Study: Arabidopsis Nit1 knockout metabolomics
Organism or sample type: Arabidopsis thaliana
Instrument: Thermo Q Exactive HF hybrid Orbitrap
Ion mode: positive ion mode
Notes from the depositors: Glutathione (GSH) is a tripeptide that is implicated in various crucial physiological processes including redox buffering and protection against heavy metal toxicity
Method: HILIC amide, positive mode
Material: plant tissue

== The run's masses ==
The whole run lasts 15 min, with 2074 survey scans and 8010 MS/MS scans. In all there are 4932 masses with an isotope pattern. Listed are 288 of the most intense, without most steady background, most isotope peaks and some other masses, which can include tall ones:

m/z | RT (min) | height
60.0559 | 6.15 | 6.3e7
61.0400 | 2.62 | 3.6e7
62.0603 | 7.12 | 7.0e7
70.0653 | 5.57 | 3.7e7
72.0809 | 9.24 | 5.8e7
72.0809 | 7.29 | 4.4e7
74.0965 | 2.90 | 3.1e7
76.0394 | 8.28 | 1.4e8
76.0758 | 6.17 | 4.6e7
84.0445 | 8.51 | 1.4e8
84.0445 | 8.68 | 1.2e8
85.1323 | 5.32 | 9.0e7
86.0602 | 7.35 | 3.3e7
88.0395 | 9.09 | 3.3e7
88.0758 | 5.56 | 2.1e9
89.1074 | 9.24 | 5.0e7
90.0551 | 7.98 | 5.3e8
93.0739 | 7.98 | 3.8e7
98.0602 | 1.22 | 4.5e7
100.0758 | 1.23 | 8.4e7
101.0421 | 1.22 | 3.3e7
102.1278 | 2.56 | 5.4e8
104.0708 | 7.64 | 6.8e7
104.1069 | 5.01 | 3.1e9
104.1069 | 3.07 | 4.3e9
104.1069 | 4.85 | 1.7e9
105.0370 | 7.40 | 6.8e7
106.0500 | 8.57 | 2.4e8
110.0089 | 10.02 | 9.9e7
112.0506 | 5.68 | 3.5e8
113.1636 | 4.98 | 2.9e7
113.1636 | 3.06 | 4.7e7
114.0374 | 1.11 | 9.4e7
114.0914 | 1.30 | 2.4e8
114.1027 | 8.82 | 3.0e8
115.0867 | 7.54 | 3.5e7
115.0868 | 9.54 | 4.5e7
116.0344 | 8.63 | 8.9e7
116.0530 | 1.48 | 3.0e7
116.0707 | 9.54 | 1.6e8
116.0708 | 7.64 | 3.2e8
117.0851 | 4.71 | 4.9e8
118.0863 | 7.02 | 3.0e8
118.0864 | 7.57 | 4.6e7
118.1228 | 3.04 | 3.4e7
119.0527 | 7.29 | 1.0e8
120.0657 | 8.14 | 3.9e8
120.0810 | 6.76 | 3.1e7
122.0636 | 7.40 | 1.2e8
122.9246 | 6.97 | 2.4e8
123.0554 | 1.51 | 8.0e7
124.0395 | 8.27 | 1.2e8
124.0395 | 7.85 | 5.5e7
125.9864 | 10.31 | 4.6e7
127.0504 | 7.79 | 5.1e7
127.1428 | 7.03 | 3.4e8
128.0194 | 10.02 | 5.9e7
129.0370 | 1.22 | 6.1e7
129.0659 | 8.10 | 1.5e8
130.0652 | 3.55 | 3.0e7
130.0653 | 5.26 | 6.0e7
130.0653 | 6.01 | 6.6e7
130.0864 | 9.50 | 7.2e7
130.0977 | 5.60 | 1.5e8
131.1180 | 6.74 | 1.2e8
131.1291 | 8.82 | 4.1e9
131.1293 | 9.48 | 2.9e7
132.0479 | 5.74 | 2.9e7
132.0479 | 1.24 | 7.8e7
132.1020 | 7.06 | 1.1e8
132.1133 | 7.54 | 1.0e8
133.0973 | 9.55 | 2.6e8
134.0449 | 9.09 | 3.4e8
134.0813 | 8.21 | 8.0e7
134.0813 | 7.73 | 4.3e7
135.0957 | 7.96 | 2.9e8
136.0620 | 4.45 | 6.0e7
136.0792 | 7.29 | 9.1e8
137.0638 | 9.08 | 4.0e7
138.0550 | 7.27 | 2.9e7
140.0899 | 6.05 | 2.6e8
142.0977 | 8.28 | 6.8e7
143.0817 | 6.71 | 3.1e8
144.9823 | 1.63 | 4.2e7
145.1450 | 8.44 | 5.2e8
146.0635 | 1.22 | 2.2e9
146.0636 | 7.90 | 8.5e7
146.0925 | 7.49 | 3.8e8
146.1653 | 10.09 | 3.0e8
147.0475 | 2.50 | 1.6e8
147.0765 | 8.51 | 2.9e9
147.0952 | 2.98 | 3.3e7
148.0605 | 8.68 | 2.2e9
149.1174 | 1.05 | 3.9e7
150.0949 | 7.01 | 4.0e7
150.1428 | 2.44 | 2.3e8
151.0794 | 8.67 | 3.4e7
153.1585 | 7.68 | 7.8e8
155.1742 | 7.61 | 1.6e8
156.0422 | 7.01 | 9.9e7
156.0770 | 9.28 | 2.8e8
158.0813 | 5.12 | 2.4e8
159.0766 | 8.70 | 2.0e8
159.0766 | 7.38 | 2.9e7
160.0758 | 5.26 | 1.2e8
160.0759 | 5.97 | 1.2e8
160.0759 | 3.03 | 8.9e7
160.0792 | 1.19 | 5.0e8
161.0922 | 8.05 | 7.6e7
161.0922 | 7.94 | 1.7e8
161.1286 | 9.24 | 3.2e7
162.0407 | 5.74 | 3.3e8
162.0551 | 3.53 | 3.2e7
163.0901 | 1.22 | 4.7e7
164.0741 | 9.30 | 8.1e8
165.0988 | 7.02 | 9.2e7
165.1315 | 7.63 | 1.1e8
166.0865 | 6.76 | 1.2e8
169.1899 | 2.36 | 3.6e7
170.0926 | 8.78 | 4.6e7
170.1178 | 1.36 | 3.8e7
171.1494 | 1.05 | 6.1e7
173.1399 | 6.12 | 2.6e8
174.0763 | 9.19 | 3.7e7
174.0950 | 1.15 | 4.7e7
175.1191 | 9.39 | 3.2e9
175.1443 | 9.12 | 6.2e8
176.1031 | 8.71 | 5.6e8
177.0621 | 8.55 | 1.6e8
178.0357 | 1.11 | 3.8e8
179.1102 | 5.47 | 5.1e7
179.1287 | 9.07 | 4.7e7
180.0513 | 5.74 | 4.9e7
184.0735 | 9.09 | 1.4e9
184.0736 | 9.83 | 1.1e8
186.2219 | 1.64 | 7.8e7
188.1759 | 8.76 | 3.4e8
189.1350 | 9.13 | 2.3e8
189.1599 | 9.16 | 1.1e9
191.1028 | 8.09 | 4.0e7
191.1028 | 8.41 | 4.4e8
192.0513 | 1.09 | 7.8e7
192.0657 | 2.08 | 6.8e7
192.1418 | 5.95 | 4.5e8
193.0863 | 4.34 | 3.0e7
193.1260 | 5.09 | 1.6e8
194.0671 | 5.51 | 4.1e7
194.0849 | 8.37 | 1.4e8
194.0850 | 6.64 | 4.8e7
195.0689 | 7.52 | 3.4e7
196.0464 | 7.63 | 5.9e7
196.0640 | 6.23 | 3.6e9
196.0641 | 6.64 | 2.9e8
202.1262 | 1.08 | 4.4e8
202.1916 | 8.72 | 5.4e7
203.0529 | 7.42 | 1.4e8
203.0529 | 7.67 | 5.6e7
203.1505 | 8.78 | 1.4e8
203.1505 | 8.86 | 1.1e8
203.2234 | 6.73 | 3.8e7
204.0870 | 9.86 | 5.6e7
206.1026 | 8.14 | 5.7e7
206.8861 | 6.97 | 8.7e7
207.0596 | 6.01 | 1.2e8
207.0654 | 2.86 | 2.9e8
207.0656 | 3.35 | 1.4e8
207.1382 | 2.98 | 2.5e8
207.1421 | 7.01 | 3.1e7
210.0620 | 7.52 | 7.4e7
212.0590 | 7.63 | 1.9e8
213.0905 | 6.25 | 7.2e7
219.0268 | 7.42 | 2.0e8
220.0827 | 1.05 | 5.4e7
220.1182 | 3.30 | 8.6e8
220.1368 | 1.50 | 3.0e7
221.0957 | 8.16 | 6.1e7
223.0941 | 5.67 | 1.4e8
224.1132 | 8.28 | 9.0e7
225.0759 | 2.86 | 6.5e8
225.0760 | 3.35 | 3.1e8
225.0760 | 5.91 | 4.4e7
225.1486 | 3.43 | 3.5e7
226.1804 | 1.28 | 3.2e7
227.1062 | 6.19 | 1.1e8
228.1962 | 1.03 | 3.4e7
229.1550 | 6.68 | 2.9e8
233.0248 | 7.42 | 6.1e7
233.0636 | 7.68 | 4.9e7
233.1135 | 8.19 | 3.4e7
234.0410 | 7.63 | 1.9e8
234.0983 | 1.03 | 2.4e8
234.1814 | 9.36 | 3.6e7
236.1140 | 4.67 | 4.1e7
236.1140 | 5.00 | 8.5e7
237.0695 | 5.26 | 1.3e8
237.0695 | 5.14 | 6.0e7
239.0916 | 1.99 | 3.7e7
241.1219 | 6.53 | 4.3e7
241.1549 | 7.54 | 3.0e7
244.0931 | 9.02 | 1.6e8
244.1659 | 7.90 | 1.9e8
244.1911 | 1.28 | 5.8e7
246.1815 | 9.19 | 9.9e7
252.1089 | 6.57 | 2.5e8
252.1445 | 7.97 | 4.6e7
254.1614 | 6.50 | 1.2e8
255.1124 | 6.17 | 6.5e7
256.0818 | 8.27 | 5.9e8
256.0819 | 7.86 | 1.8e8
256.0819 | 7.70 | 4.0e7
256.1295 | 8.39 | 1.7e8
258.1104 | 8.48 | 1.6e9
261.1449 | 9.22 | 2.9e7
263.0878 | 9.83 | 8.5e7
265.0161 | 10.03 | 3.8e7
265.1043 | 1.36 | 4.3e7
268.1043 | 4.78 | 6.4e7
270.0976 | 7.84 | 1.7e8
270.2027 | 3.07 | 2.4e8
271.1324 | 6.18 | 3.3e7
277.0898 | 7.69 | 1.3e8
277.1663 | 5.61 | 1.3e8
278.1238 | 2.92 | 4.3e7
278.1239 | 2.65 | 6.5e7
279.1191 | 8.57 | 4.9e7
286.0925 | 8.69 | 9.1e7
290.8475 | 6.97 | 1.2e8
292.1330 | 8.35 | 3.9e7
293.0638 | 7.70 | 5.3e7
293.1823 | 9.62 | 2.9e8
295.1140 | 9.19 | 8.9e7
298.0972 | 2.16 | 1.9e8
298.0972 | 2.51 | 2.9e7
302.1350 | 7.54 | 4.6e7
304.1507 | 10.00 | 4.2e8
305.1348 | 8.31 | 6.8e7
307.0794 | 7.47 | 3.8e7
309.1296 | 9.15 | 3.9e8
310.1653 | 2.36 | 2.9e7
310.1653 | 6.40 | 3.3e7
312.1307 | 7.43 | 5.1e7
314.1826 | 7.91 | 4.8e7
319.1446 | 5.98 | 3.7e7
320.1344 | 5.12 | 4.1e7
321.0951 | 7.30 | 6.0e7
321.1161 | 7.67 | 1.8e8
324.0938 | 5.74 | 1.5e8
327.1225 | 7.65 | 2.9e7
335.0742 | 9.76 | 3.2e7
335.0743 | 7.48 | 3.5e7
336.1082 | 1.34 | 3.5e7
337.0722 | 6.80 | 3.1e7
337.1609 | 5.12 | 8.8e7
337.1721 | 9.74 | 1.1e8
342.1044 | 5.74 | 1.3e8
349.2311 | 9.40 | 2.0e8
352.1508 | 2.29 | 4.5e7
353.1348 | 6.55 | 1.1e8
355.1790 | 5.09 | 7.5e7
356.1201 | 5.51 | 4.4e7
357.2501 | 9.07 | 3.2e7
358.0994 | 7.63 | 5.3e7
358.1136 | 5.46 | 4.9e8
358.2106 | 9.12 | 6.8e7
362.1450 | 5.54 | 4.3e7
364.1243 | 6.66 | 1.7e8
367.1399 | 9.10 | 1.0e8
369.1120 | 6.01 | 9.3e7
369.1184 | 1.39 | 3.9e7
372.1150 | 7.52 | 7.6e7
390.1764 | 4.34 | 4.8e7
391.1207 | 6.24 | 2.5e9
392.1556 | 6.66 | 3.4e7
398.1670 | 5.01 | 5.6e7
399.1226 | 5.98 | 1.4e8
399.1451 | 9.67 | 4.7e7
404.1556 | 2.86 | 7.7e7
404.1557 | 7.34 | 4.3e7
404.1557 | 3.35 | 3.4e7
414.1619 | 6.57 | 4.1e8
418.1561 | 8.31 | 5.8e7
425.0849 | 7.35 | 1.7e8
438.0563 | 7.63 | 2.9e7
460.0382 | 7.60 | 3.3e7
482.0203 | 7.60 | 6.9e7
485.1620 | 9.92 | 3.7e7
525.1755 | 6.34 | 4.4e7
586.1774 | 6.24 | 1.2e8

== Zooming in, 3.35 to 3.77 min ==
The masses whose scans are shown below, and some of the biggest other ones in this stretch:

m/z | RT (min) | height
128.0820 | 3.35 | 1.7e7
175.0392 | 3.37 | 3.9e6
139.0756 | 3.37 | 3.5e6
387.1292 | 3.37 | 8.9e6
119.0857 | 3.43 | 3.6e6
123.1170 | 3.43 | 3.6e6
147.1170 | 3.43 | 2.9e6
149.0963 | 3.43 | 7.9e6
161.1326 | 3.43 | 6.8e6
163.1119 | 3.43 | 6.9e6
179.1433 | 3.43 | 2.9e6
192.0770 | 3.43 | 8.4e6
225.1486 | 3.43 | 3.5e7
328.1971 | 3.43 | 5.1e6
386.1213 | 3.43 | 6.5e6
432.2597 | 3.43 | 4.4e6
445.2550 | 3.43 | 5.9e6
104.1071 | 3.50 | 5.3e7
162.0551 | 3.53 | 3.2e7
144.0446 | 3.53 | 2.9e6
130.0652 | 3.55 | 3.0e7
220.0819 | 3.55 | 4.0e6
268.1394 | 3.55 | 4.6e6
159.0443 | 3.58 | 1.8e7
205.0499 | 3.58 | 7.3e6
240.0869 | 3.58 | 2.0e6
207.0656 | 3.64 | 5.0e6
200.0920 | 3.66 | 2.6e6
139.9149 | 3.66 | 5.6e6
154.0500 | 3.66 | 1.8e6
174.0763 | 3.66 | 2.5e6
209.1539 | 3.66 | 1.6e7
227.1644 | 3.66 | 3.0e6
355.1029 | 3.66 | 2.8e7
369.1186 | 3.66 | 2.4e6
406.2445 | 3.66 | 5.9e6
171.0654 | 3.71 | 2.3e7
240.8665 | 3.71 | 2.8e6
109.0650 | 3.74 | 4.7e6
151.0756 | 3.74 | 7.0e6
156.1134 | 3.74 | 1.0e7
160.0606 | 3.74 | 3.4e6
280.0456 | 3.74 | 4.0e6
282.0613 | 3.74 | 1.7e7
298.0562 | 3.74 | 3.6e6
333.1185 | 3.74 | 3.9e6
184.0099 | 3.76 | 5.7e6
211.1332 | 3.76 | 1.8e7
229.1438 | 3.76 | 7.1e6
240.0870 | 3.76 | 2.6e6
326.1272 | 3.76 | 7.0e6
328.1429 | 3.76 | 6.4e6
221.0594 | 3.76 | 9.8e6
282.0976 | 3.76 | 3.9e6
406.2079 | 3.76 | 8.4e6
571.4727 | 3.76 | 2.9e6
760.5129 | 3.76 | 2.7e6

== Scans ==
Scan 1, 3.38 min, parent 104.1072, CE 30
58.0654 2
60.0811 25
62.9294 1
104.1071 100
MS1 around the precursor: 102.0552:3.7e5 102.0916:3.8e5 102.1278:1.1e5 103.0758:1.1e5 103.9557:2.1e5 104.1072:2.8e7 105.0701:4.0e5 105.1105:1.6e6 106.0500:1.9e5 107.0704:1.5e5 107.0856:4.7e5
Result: [M]+ of C5H14NO: Choline, C[N+](C)(C)CCO. Confidence 0.93. Class: Organonitrogen compounds.
Possible structures for C5H14NO [M]+ (probability):
- Choline, C[N+](C)(C)CCO: 0.93
- none of these: 0.07
Assigned peaks:
- 58.0654 = C3H8N+ dimethyliminium
- 60.0811 = C3H10N+ protonated trimethylamine
- 104.1071 = C5H14NO+ precursor

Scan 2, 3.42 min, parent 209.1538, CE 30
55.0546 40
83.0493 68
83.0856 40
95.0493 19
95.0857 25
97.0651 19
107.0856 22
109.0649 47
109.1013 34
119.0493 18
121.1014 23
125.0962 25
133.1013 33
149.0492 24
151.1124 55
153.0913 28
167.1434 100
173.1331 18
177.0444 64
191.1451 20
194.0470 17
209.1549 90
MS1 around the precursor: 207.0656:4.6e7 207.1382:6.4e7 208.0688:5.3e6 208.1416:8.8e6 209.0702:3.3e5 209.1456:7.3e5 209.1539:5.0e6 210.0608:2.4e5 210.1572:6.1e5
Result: C13H21O2+; most likely C13H20O2 as [M+H]+. No structure assigned. Confidence 0.85.
Possible structures for C13H20O2 [M+H]+ (probability):
- 3,5,5-trimethyl-4-(3-oxobutyl)cyclohex-2-en-1-one, CC(=O)CCC1C(C)=CC(=O)CC1(C)C: 0.08
- CC(=O)C=CC12OC1(C)CCCC2(C)C: 0.03
- none of these: 0.89
Assigned peaks:
- 55.0546 = C4H7+ (loss of C9H14O2)
- 83.0493 = C5H7O+ (loss of C8H14O)
- 83.0856 = C6H11+ (loss of C7H10O2)
- 95.0493 = C6H7O+ (loss of C7H14O)
- 95.0857 = C7H11+ (loss of C6H10O2)
- 97.0651 = C6H9O+ (loss of C7H12O)
- 107.0856 = C8H11+ (loss of C5H10O2)
- 109.0649 = C7H9O+ (loss of C6H12O)
- 109.1013 = C8H13+ (loss of C5H8O2)
- 121.1014 = C9H13+ (loss of C4H8O2)
- 125.0962 = C8H13O+ (loss of C5H8O)
- 133.1013 = C10H13+ (loss of C3H8O2)
- 151.1124 = C10H15O+ (loss of C3H6O)
- 153.0913 = C9H13O2+ (loss of C4H8)
- 167.1434 = C11H19O+ (loss of C2H2O)
- 173.1331 = C13H17+ (loss of 2 H2O)
- 209.1549 = C13H21O2+ precursor

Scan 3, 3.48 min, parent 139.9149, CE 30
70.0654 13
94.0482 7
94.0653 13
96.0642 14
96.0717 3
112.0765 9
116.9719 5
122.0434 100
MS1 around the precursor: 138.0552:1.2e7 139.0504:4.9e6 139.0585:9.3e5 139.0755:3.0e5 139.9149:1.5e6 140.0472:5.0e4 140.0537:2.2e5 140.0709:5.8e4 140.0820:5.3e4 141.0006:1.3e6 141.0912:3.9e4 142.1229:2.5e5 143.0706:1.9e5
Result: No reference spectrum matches. Formula: undetermined.

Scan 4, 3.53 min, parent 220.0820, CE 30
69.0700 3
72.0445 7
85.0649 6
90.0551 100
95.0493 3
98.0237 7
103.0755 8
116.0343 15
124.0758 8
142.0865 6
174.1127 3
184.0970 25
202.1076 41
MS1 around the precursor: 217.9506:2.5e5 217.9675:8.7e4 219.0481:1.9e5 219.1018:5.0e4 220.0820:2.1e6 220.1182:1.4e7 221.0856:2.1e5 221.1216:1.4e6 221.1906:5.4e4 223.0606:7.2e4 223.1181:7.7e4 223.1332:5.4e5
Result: Composition C8H14NO6+; not identified further. Confidence 0.93.
Assigned peaks:
- 85.0649 = C5H9O+ (loss of C3H5NO5)
- 103.0755 = C5H11O2+ (loss of C3H3NO4)

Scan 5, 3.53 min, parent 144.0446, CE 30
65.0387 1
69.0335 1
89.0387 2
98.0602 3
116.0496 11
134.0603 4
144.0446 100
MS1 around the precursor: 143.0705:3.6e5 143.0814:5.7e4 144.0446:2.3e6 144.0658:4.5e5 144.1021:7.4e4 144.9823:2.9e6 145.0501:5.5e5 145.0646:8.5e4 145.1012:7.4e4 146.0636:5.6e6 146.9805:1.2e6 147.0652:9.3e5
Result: Composition C9H6NO+; not identified further. Confidence 1.00.
Assigned peaks:
- 89.0387 = C7H5+ (loss of C2HNO)
- 116.0496 = C8H6N+ (loss of CO)
- 144.0446 = C9H6NO+ precursor

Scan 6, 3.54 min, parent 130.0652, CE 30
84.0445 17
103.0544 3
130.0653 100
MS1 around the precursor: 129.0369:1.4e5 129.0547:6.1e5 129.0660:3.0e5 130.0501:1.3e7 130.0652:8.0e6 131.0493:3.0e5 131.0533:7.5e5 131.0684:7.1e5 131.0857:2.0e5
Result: Ion formula probably C9H8N+. The spectrum may be mixed.

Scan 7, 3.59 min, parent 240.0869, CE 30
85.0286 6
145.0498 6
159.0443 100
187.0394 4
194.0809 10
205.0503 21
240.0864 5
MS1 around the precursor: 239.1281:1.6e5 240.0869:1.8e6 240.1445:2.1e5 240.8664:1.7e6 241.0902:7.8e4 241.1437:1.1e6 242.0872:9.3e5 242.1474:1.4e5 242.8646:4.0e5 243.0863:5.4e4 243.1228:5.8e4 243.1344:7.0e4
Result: Composition C11H14NO5+; not identified further. Confidence 1.00.
Possible structures for C11H10O5 [M+NH4]+ (probability):
- 2-Succinylbenzoate, O=C(O)CCC(=O)c1ccccc1C(=O)O: 0.41
- none of these: 0.59
Assigned peaks:
- 85.0286 = C4H5O2+ (loss of C7H9NO3)
- 145.0498 = C6H9O4+ (loss of C5H5NO)
- 159.0443 = C10H7O2+
- 194.0809 = C10H12NO3+ (loss of CH2O2)
- 205.0503 = C11H9O4+ (loss of H2O + NH3)
- 240.0864 = C11H14NO5+ precursor

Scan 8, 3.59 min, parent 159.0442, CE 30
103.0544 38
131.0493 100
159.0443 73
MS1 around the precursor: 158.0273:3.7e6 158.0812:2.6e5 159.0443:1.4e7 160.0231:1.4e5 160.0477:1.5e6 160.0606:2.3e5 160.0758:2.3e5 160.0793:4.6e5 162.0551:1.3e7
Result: Composition C10H7O2+; not identified further. May be an in-source fragment. Confidence 1.00.
Assigned peaks:
- 103.0544 = C8H7+ (loss of C2O2)
- 131.0493 = C9H7O+ (loss of CO)
- 159.0443 = C10H7O2+ precursor

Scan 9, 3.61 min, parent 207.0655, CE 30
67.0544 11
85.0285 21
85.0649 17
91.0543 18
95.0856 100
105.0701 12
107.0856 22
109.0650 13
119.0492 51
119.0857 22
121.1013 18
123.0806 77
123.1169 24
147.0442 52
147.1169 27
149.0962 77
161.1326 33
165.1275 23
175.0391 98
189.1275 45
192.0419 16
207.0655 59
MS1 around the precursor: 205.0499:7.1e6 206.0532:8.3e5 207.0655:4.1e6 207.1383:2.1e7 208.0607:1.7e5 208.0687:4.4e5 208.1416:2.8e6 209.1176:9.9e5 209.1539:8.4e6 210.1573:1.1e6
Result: Composition C11H11O4+; not identified further. Confidence 0.97. The spectrum may be mixed.
Assigned peaks:
- 67.0544 = C5H7+ (loss of C6H4O4)
- 85.0285 = C4H5O2+ (loss of C7H6O2)
- 91.0543 = C7H7+ (loss of C4H4O4)
- 105.0701 = C8H9+ (loss of C3H2O4)
- 107.0856 = C8H11+ (loss of C3O4)
- 109.0650 = C7H9O+ (loss of C4H2O3)
- 119.0492 = C8H7O+ (loss of C3H4O3)
- 119.0857 = C9H11+ (loss of C2O4)
- 123.0806 = C8H11O+ (loss of C3O3)
- 147.0442 = C9H7O2+ (loss of C2H4O2)
- 175.0391 = C10H7O3+ (loss of CH4O)
- 192.0419 = C10H8O4+•
- 207.0655 = C11H11O4+ precursor

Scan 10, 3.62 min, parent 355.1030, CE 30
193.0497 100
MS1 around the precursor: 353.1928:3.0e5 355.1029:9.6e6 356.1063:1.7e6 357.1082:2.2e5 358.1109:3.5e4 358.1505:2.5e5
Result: Likely Scopolin, COc1cc2ccc(=O)oc2cc1OC1OC(CO)C(O)C(O)C1O or a close isomer (C16H18O9, [M+H]+). Confidence 0.70. Class: Coumarins and derivatives.
Assigned peaks:
- 193.0497 = C10H9O4+ (loss of C6H10O5)

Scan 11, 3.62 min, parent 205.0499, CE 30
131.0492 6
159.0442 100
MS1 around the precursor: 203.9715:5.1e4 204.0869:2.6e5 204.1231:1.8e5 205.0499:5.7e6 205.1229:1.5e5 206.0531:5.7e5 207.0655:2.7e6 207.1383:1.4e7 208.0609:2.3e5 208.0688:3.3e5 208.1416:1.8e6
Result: Composition C11H9O4+; not identified further. Confidence 1.00.
Assigned peaks:
- 131.0492 = C9H7O+ (loss of C2H2O3)
- 159.0442 = C10H7O2+ (loss of CH2O2)

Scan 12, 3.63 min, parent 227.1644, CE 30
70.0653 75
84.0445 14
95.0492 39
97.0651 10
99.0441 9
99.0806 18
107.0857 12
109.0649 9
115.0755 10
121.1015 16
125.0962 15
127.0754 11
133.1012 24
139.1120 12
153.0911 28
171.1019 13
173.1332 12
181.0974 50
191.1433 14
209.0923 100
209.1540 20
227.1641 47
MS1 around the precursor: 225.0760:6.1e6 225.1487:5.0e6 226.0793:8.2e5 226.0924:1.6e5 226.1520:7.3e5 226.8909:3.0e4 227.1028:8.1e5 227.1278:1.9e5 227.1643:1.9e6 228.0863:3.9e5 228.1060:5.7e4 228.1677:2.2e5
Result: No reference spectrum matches. Formula: undetermined. Mass differences fit H2O to 209.1540, 2 H2O to 191.1433, 3 H2O to 173.1332, C4H8 to 171.1019. Small ions: 171.1019 C9H15O3+, 153.0911 C9H13O2+, 139.1120 C9H15O+, 127.0754 C7H11O2+, 125.0962 C8H13O+, 121.1015 C9H13+, 115.0755 C6H11O2+, 109.0649 C7H9O+, 107.0857 C8H11+, 99.0806 C6H11O+, 99.0441 C5H7O2+, 97.0651 C6H9O+, 95.0492 C6H7O+.

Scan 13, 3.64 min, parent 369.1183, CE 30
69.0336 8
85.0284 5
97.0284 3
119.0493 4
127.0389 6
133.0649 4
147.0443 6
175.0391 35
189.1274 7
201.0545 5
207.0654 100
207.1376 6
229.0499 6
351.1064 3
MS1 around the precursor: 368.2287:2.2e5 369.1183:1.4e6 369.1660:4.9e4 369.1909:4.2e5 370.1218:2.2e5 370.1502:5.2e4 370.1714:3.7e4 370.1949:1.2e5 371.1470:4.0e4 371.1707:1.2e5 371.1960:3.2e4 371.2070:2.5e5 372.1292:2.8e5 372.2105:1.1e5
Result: Tentatively Sinapoylhexoside, COc1cc(C=CC(=O)OC2OC(CO)C(O)C(O)C2O)cc(OC)c1O or a related isomer (C17H22O10, [M+H-H2O]+). Confidence 0.65. Class: Cinnamic acids and derivatives.
Possible structures for C17H22O10 [M+H-H2O]+ (probability):
- Sinapoylhexoside, COc1cc(C=CC(=O)OC2OC(CO)C(O)C(O)C2O)cc(OC)c1O: 0.28
- COc1cc(C=CC(=O)OC(C=O)C(O)C(O)C(O)CO)cc(OC)c1O: 0.07
- COc1cc(C=CC(=O)OC2C(O)OC(CO)C(O)C2O)cc(OC)c1O (in silico): 0.03
- none of these: 0.62
Assigned peaks:
- 69.0336 = C4H5O+
- 85.0284 = C4H5O2+
- 119.0493 = C8H7O+
- 127.0389 = C6H7O3+
- 133.0649 = C9H9O+
- 147.0443 = C9H7O2+
- 175.0391 = C10H7O3+ (loss of C7H14O6)
- 189.1274 = C13H17O+ (loss of C4H4O8)
- 201.0545 = C12H9O3+ (loss of C5H12O6)
- 207.0654 = C11H11O4+ (loss of C6H10O5)
- 207.1376 = C13H19O2+ (loss of C4H2O7)

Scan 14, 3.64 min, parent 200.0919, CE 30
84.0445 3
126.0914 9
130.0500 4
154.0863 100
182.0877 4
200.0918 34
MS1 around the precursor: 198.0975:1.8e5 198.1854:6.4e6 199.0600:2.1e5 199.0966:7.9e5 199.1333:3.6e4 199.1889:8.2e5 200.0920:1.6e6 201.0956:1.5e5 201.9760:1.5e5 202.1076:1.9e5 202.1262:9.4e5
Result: Composition C9H14NO4+; not identified further. Confidence 1.00. Class: Carboxylic acids and derivatives.
Assigned peaks:
- 126.0914 = C7H12NO+ (loss of C2H2O3)
- 154.0863 = C8H12NO2+ (loss of CH2O2)
- 200.0918 = C9H14NO4+ precursor

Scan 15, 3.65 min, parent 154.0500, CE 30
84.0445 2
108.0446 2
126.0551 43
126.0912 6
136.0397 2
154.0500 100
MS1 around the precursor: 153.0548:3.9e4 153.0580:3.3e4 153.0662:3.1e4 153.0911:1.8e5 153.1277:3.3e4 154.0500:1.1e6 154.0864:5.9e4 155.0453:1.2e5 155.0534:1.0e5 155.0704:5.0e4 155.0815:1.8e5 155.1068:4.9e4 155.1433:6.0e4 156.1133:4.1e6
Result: C7H8NO3+; most likely C7H7NO3 as [M+H]+. No structure assigned. Confidence 0.99. Class: Pyridines and derivatives.
Assigned peaks:
- 126.0551 = C6H8NO2+ (loss of CO)
- 154.0500 = C7H8NO3+ precursor

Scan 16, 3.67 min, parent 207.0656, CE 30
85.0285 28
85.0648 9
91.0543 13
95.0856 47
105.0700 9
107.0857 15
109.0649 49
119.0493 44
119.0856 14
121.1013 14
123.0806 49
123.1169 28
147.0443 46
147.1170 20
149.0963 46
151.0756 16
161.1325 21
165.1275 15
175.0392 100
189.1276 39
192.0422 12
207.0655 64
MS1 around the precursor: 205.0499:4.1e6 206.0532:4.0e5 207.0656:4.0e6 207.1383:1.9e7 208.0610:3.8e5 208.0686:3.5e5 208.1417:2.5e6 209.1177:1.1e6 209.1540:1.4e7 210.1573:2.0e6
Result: Tentatively Sinapic acid, COc1cc(C=CC(=O)O)cc(OC)c1O (C11H12O5, [M+H-H2O]+). Confidence 0.56. The spectrum may be mixed.
Possible structures for C11H12O5 [M+H-H2O]+ (probability):
- Sinapic acid, COc1cc(C=CC(=O)O)cc(OC)c1O: 0.56
- 3-(4-hydroxy-2,5-dimethoxyphenyl)prop-2-enoic acid, COc1cc(C=CC(=O)O)c(OC)cc1O: 0.04
- none of these: 0.40
Assigned peaks:
- 85.0285 = C4H5O2+ (loss of C7H6O2)
- 91.0543 = C7H7+ (loss of C4H4O4)
- 105.0700 = C8H9+ (loss of C3H2O4)
- 107.0857 = C8H11+ (loss of C3O4)
- 109.0649 = C7H9O+ (loss of C4H2O3)
- 119.0493 = C8H7O+ (loss of C3H4O3)
- 119.0856 = C9H11+ (loss of C2O4)
- 123.0806 = C8H11O+ (loss of C3O3)
- 147.0443 = C9H7O2+ (loss of C2H4O2)
- 151.0756 = C9H11O2+ (loss of C2O2)
- 175.0392 = C10H7O3+ (loss of CH4O)
- 192.0422 = C10H8O4+•
- 207.0655 = C11H11O4+ precursor

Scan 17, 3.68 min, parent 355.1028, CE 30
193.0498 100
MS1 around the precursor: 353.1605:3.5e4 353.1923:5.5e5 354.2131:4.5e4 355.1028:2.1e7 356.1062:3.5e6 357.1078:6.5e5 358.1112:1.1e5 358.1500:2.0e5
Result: Likely Scopolin, COc1cc2ccc(=O)oc2cc1OC1OC(CO)C(O)C(O)C1O or a close isomer (C16H18O9, [M+H]+). Confidence 0.70. Class: Coumarins and derivatives.
Assigned peaks:
- 193.0498 = C10H9O4+ (loss of C6H10O5)

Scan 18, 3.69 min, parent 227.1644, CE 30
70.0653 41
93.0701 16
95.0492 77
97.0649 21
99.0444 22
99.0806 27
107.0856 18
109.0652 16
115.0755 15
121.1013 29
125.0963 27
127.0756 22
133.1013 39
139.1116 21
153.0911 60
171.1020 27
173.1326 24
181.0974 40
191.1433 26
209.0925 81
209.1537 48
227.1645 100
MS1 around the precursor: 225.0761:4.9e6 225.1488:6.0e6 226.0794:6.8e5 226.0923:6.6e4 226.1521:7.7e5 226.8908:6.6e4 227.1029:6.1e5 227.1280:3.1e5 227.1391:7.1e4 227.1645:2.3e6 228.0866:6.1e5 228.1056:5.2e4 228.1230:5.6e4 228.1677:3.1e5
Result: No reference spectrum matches. Formula: undetermined. Mass differences fit H2O to 209.1537, 2 H2O to 191.1433, 3 H2O to 173.1326, C4H8 to 171.1020. Small ions: 171.1020 C9H15O3+, 153.0911 C9H13O2+, 139.1116 C9H15O+, 127.0756 C7H11O2+, 125.0963 C8H13O+, 121.1013 C9H13+, 115.0755 C6H11O2+, 109.0652 C7H9O+, 107.0856 C8H11+, 99.0806 C6H11O+, 99.0444 C5H7O2+, 97.0649 C6H9O+, 95.0492 C6H7O+, 93.0701 C7H9+.

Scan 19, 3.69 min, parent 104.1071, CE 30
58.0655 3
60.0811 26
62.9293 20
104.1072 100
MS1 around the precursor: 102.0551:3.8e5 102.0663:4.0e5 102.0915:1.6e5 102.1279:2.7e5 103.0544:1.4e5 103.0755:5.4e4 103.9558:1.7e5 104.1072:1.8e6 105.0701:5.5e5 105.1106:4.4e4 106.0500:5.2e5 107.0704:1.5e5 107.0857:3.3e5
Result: Likely Choline, C[N+](C)(C)CCO (C5H14NO, [M]+). Confidence 0.81. Class: Organonitrogen compounds.
Possible structures for C5H14NO [M]+ (probability):
- Choline, C[N+](C)(C)CCO: 0.81
- none of these: 0.19
Assigned peaks:
- 58.0655 = C3H8N+ dimethyliminium
- 60.0811 = C3H10N+ protonated trimethylamine
- 104.1072 = C5H14NO+ precursor

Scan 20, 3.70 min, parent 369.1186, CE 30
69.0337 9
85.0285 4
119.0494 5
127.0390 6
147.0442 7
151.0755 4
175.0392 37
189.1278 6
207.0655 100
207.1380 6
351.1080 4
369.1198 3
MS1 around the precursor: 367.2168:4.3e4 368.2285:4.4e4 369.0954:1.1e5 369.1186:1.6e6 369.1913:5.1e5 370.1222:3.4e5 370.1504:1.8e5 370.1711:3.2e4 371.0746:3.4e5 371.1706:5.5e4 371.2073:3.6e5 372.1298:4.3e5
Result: Tentatively Sinapoylhexoside, COc1cc(C=CC(=O)OC2OC(CO)C(O)C(O)C2O)cc(OC)c1O or a related isomer (C17H22O10, [M+H-H2O]+). Confidence 0.65. Class: Cinnamic acids and derivatives.
Possible structures for C17H22O10 [M+H-H2O]+ (probability):
- Sinapoylhexoside, COc1cc(C=CC(=O)OC2OC(CO)C(O)C(O)C2O)cc(OC)c1O: 0.28
- COc1cc(C=CC(=O)OC(C=O)C(O)C(O)C(O)CO)cc(OC)c1O: 0.07
- COc1cc(C=CC(=O)OC2C(O)OC(CO)C(O)C2O)cc(OC)c1O (in silico): 0.03
- none of these: 0.62
Assigned peaks:
- 69.0337 = C4H5O+
- 119.0494 = C8H7O+
- 127.0390 = C6H7O3+
- 147.0442 = C9H7O2+
- 175.0392 = C10H7O3+ (loss of C7H14O6)
- 189.1278 = C13H17O+ (loss of C4H4O8)
- 207.0655 = C11H11O4+ (loss of C6H10O5)
- 207.1380 = C13H19O2+ (loss of C4H2O7)
- 351.1080 = C17H19O8+ (loss of H2O)
- 369.1198 = C17H21O9+ precursor

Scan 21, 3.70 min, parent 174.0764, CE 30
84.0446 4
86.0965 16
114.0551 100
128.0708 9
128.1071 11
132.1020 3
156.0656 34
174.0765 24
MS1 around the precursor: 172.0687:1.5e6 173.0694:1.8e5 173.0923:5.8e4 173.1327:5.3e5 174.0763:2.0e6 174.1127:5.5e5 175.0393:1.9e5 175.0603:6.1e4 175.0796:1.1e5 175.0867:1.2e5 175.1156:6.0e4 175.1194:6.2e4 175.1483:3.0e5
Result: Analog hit: N-acetyl-dl-glutamic acid | CC(O)=NC(CCC(=O)O)C(=O)O | [M+H]+ | delta -15.9949 | -O. 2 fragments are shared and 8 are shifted. Likely C7H11NO4, observed as [M+H]+. The link is tentative.
Assigned peaks:
- 84.0446 = C4H6NO+ (loss of C3H6O3)
- 86.0965 = C5H12N+ (loss of C2O4)
- 114.0551 = C5H8NO2+ (loss of C2H4O2)
- 128.0708 = C6H10NO2+ (loss of CH2O2)
- 156.0656 = C7H10NO3+ (loss of H2O)
- 174.0765 = C7H12NO4+ precursor

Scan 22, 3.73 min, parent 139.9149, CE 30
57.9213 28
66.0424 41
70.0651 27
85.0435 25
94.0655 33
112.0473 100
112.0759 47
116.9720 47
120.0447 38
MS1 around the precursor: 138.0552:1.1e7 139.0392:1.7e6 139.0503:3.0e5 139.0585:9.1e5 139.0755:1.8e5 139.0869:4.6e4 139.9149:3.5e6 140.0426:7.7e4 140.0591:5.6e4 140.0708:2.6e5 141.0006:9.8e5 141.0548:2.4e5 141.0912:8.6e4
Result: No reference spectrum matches. Formula: undetermined.

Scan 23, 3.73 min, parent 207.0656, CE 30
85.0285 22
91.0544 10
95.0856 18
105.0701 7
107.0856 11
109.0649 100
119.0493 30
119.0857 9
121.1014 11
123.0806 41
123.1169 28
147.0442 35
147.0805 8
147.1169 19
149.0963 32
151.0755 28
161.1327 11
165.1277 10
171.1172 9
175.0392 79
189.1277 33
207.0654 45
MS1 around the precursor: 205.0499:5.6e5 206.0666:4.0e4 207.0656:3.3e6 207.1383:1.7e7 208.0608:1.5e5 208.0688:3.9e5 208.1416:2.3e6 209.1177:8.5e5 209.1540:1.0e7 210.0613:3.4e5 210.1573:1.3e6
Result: Likely Sinapic acid, COc1cc(C=CC(=O)O)cc(OC)c1O or a close isomer (C11H12O5, [M+H-H2O]+). Confidence 0.80. The spectrum may be mixed.
Possible structures for C11H12O5 [M+H-H2O]+ (probability):
- Sinapic acid, COc1cc(C=CC(=O)O)cc(OC)c1O: 0.49
- 3-hydroxy-1-(4-hydroxy-3,5-dimethoxyphenyl)prop-2-en-1-one, COc1cc(C(=O)C=CO)cc(OC)c1O: 0.03
- none of these: 0.48
Assigned peaks:
- 85.0285 = C4H5O2+ (loss of C7H6O2)
- 91.0544 = C7H7+ (loss of C4H4O4)
- 105.0701 = C8H9+ (loss of C3H2O4)
- 107.0856 = C8H11+ (loss of C3O4)
- 109.0649 = C7H9O+ (loss of C4H2O3)
- 119.0493 = C8H7O+ (loss of C3H4O3)
- 119.0857 = C9H11+ (loss of C2O4)
- 123.0806 = C8H11O+ (loss of C3O3)
- 147.0442 = C9H7O2+ (loss of C2H4O2)
- 151.0755 = C9H11O2+ (loss of C2O2)
- 175.0392 = C10H7O3+ (loss of CH4O)
- 207.0654 = C11H11O4+ precursor

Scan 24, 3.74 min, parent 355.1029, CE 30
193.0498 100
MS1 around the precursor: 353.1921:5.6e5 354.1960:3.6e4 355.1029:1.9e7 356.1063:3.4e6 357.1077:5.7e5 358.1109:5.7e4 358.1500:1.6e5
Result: Likely Scopolin, COc1cc2ccc(=O)oc2cc1OC1OC(CO)C(O)C(O)C1O or a close isomer (C16H18O9, [M+H]+). Confidence 0.70. Class: Coumarins and derivatives.
Assigned peaks:
- 193.0498 = C10H9O4+ (loss of C6H10O5)

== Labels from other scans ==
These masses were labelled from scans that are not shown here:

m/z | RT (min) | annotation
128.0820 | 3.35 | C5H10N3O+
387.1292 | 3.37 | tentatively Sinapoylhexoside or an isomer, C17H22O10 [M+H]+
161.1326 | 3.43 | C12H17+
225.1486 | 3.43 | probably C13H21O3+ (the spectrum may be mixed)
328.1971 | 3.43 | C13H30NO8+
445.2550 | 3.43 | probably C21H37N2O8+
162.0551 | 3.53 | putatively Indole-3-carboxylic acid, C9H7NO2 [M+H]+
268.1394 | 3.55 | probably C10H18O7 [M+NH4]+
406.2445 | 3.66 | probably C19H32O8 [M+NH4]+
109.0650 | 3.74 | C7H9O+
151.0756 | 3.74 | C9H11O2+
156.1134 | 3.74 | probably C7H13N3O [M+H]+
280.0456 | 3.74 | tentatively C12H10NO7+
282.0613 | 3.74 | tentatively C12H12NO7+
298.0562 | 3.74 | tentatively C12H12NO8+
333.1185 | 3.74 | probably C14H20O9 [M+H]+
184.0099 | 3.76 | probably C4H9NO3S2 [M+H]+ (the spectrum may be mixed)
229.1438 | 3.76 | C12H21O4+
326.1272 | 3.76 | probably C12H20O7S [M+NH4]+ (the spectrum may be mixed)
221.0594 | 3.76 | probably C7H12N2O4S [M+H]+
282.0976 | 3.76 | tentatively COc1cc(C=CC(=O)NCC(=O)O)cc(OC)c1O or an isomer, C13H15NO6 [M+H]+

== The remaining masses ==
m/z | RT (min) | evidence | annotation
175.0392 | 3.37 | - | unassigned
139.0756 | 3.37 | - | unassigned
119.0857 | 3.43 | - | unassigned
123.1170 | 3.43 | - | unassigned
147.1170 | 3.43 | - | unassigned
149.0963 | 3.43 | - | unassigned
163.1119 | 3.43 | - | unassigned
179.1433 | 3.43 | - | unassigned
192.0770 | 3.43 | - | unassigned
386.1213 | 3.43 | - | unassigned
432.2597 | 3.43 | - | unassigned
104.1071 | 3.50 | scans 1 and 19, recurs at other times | Choline, C5H14NO [M]+ (perhaps background, or a peak's tail)
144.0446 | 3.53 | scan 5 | C9H6NO+
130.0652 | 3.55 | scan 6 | tentatively C9H8N+ (the spectrum may be mixed)
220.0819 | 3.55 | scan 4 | C8H14NO6+
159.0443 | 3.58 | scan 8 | C10H7O2+
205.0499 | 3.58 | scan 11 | C11H9O4+
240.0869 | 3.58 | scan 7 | C11H14NO5+
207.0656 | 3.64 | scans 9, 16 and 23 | likely Sinapic acid or an isomer, C11H12O5 [M+H-H2O]+ (the spectrum may be mixed)
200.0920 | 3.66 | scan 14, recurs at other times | C9H14NO4+ (perhaps background, or a peak's tail)
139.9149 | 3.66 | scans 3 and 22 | unassigned
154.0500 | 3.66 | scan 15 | probably C7H7NO3 [M+H]+
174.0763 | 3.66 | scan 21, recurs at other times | probably C7H11NO4 [M+H]+ (perhaps background, or a peak's tail)
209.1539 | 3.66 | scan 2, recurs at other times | probably C13H20O2 [M+H]+ (perhaps background, or a peak's tail)
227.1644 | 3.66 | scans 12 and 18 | unassigned
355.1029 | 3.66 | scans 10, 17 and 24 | likely Scopolin or an isomer, C16H18O9 [M+H]+
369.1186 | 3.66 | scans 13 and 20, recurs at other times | tentatively Sinapoylhexoside or an isomer, C17H22O10 [M+H-H2O]+ (perhaps background, or a peak's tail)
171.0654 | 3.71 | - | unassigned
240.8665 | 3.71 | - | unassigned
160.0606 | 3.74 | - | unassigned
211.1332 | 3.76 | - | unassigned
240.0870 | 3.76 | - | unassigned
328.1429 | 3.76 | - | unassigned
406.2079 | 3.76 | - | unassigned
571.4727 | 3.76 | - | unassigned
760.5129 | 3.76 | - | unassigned